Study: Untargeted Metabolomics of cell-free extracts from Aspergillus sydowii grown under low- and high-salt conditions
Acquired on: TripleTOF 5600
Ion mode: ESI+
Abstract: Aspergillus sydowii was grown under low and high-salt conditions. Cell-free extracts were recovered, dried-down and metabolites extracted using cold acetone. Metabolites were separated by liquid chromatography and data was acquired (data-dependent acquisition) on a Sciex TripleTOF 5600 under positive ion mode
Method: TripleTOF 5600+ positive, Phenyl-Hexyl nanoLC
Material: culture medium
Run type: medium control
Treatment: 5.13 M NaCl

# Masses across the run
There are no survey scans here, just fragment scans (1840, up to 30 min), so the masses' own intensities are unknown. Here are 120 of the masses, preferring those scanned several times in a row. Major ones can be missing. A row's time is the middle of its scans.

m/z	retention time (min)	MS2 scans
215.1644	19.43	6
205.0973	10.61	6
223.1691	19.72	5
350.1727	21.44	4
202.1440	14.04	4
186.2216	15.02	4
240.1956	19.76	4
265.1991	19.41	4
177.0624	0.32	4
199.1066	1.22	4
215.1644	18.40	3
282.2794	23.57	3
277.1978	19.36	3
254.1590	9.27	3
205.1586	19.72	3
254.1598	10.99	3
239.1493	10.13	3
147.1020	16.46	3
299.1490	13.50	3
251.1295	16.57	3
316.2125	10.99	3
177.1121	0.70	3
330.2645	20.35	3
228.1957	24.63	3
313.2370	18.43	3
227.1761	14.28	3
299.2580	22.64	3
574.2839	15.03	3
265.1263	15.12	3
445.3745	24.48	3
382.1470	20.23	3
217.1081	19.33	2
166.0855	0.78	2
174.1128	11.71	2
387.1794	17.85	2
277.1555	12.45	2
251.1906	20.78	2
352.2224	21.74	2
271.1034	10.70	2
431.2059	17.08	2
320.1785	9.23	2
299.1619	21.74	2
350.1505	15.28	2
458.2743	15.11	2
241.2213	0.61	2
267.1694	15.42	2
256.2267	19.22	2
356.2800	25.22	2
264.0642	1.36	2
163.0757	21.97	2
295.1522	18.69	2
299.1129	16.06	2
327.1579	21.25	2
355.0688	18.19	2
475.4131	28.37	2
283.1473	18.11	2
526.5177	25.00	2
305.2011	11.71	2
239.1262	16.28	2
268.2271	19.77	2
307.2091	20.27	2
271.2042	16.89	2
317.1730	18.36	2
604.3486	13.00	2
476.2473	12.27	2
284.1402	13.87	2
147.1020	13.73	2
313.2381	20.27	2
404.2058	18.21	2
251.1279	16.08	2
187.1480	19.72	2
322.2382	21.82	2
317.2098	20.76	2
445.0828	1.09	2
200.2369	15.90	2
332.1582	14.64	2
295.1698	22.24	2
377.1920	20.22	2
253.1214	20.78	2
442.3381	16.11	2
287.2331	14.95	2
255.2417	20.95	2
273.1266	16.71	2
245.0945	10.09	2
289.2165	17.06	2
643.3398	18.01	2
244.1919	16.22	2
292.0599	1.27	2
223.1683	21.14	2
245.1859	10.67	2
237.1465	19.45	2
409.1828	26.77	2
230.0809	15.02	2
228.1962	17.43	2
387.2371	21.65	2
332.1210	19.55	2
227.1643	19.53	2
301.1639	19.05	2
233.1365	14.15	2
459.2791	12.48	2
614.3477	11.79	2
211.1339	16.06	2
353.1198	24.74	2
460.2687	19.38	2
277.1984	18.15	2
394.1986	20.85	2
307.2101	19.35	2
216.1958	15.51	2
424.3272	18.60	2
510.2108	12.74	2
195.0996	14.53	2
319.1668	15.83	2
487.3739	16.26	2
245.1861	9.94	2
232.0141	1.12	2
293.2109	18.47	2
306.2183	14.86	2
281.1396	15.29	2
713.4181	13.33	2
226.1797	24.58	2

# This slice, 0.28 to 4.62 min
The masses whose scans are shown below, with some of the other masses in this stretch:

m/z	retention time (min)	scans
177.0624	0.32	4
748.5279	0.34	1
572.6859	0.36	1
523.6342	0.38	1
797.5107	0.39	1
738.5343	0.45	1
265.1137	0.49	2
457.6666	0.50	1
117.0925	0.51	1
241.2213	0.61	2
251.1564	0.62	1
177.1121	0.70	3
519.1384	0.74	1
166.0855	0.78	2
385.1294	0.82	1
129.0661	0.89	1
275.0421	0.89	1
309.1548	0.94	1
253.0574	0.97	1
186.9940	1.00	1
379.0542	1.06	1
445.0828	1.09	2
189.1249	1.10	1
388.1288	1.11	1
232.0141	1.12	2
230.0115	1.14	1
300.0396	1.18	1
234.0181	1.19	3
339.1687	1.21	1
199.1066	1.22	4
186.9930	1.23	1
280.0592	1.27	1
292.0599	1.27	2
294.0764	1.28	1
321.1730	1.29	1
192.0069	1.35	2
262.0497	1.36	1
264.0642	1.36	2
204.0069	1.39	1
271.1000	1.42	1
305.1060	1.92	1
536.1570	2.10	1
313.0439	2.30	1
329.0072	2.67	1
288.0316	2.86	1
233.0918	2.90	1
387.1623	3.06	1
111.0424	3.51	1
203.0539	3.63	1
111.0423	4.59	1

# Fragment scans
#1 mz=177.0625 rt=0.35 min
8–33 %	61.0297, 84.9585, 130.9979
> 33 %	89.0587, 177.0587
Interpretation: Ranked ion formulas (unconfirmed): C4H9N4O4+ 0.21. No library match.

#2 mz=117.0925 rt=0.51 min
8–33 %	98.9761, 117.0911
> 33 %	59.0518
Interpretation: Composition C6H13O2+; not identified further. Much of the strong signal is not assigned to this ion.

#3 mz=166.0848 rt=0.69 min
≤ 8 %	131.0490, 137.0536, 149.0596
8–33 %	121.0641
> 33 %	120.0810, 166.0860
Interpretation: [M+H]+ of C9H11NO2: Phenylalanine, NC(Cc1ccccc1)C(=O)O. (p = 0.91). Likely class: Carboxylic acids and derivatives.
Candidates for C9H11NO2 [M+H]+, with the chance of each: Phenylalanine, NC(Cc1ccccc1)C(=O)O (0.91); none of these (0.09)
Fragment ions: 120.0810 = C8H10N+ phenylalanine immonium; 121.0641 = C8H9O+ (loss of CH3NO); 149.0596 = C9H9O2+ (loss of NH3); 166.0860 = C9H12NO2+ (precursor)

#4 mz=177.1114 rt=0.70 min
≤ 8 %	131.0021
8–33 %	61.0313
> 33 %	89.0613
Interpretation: Composition C8H17O4+; not identified further. (p = 1.00).
Fragment ions: 89.0613 = C4H9O2+ (loss of C4H8O2)

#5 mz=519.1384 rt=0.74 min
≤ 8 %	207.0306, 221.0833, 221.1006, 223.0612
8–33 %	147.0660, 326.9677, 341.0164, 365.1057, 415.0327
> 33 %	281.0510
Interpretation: Reads as siloxane background ion. (p = 0.95)

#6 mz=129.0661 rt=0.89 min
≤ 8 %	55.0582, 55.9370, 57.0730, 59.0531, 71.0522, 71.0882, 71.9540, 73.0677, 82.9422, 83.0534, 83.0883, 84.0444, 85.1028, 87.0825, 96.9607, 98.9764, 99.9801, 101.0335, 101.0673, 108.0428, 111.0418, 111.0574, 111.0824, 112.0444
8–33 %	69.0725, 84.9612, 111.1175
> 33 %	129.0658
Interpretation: Ion formula probably C5H9N2O2+.

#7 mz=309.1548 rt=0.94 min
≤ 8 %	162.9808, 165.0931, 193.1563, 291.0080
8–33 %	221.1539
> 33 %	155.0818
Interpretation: Ion formula probably C14H21N4O4+. (p = 0.89).
Fragment ions: 155.0818 = C7H11N2O2+ (loss of C7H10N2O2)

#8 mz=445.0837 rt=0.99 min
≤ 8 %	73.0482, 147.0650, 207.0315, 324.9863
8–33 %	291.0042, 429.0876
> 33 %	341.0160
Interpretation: Reads as siloxane background ion. (p = 0.95)

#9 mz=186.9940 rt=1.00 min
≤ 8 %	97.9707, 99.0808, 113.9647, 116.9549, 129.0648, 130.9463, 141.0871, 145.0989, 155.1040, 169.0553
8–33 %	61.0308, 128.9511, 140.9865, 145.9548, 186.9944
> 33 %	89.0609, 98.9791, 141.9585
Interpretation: Reads as inorganic or metal-containing ion. (p = 0.80)

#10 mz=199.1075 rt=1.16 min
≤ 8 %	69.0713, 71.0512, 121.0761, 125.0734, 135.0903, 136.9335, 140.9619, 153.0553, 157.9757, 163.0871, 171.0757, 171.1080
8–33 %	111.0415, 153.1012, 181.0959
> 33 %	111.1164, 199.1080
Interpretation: C9H15N2O3+; most likely C9H14N2O3 as [M+H]+. No structure assigned. (p = 0.81).
Fragment ions: 69.0713 = C5H9+ (loss of C4H6N2O3); 111.1164 = C8H15+ (loss of CN2O3); 121.0761 = C7H9N2+ (loss of C2H6O3); 153.1012 = C8H13N2O+ (loss of CH2O2); 163.0871 = C9H11N2O+ (loss of 2 H2O); 181.0959 = C9H13N2O2+ (loss of H2O); 199.1080 = C9H15N2O3+ (precursor)

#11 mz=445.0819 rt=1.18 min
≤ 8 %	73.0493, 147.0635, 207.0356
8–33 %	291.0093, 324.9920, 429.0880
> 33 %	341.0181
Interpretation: Reads as siloxane background ion. (p = 0.95)

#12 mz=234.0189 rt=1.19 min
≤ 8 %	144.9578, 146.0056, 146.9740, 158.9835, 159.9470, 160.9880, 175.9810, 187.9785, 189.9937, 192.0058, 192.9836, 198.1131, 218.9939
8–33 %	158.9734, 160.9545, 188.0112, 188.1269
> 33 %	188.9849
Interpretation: Reads as inorganic or metal-containing ion. (p = 0.80)

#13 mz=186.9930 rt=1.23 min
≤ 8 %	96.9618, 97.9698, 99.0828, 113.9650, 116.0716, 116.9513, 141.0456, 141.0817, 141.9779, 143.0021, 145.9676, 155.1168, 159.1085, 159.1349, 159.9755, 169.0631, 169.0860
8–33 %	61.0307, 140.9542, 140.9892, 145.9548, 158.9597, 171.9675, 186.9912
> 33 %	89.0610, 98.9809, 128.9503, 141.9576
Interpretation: Reads as inorganic or metal-containing ion. (p = 0.80)

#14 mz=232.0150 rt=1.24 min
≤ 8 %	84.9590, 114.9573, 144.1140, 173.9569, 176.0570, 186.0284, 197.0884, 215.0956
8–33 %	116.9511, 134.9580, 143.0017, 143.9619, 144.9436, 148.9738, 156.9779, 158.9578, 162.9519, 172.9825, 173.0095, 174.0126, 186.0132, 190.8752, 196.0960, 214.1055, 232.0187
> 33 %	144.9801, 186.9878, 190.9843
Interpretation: Reads as inorganic or metal-containing ion. (p = 0.80)

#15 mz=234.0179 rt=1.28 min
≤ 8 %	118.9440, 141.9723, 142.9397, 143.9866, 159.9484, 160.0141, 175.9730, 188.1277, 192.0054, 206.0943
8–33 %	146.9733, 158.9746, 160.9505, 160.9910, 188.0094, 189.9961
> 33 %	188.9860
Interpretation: Reads as inorganic or metal-containing ion. A better scan would help confirm this. (p = 0.77)

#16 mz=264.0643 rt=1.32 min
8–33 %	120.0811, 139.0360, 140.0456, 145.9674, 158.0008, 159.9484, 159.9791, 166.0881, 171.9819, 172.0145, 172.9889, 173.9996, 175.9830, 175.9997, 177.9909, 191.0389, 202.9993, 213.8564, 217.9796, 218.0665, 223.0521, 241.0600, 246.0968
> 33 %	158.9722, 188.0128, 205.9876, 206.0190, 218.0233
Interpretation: Mass differences fit C2H6O to 218.0233, H3PO4 to 166.0881. Small ions: 120.0811 C8H10N+. No formula scored well. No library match.

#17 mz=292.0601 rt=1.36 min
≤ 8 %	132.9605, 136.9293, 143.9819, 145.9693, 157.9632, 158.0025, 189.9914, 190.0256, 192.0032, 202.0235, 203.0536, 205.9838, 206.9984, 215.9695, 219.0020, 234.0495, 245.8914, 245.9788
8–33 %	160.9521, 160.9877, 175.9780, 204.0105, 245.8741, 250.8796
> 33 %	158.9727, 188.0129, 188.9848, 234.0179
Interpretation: Ranked ion formulas (unconfirmed): C9H14N3O6S+ 0.13. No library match.

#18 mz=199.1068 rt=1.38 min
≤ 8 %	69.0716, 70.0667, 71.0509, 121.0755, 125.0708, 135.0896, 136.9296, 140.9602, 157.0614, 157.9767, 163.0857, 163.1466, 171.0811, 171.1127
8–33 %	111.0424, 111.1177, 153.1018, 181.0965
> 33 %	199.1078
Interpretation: C9H15N2O3+; most likely C9H14N2O3 as [M+H]+. No structure assigned. (p = 0.81).
Fragment ions: 69.0716 = C5H9+ (loss of C4H6N2O3); 111.1177 = C8H15+ (loss of CN2O3); 125.0708 = C6H9N2O+ (loss of C3H6O2); 153.1018 = C8H13N2O+ (loss of CH2O2); 163.0857 = C9H11N2O+ (loss of 2 H2O); 171.1127 = C8H15N2O2+ (loss of CO); 181.0965 = C9H13N2O2+ (loss of H2O); 199.1078 = C9H15N2O3+ (precursor)

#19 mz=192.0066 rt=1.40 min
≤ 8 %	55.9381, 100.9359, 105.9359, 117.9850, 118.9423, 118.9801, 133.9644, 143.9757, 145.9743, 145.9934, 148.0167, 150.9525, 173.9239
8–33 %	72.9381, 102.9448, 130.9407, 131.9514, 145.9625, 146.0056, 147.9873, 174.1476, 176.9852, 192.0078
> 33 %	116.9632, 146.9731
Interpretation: Reads as inorganic or metal-containing ion. (p = 0.80)

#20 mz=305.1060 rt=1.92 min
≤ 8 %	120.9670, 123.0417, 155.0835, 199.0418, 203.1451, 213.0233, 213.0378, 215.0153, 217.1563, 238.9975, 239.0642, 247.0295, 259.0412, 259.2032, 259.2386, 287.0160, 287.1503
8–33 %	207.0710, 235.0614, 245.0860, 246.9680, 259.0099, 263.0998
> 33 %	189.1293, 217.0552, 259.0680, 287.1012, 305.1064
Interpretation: Mass differences fit C2H4O2 to 245.0860. Ranked ion formulas (unconfirmed): C14H17N4O2S+ 0.12. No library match.

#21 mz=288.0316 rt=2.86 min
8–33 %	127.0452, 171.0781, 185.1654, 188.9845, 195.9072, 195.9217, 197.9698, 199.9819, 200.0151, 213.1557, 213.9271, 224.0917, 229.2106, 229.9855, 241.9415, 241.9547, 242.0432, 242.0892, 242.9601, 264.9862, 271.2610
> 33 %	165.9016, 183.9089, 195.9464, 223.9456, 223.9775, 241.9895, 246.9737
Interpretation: Mass differences fit C2H6O to 241.9895. No formula scored well. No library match.

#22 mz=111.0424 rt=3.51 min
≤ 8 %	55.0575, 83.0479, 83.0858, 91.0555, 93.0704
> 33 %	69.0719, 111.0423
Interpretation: No formula scored well. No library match.

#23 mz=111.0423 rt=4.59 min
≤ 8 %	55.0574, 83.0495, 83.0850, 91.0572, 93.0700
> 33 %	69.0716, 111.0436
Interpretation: No formula scored well. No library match.

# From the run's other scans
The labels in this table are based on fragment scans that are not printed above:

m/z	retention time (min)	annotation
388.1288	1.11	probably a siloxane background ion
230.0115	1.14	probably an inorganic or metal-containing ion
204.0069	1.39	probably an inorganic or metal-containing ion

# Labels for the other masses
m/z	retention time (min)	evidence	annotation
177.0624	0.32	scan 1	unknown
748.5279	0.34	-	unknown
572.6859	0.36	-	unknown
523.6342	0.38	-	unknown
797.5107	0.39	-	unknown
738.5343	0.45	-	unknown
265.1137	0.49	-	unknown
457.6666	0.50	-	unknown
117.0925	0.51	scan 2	probably C6H13O2+ (the spectrum may be mixed)
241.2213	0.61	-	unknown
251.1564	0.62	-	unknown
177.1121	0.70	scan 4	C8H17O4+
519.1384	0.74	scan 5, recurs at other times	probably a siloxane background ion (perhaps background, or a peak's tail)
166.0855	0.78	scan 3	Phenylalanine, C9H11NO2 [M+H]+
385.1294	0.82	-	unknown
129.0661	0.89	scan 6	tentatively C5H9N2O2+
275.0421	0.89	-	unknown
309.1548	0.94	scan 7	tentatively C14H21N4O4+
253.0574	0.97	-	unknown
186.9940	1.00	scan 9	probably an inorganic or metal-containing ion
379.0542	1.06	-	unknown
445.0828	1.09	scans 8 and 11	probably a siloxane background ion
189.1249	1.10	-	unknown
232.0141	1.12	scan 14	probably an inorganic or metal-containing ion
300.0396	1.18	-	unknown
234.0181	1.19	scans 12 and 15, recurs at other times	probably an inorganic or metal-containing ion (perhaps background, or a peak's tail)
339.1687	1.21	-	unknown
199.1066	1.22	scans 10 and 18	probably C9H14N2O3 [M+H]+
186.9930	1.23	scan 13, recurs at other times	probably an inorganic or metal-containing ion (perhaps background, or a peak's tail)
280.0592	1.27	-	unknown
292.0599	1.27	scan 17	unknown
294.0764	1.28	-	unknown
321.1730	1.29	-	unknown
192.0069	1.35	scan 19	probably an inorganic or metal-containing ion
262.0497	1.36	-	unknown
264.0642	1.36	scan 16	unknown
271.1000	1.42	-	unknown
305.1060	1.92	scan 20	unknown
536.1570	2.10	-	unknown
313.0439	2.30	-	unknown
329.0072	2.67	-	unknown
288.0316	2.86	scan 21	unknown
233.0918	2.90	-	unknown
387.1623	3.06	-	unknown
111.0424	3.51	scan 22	unknown
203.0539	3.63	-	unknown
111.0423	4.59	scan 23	unknown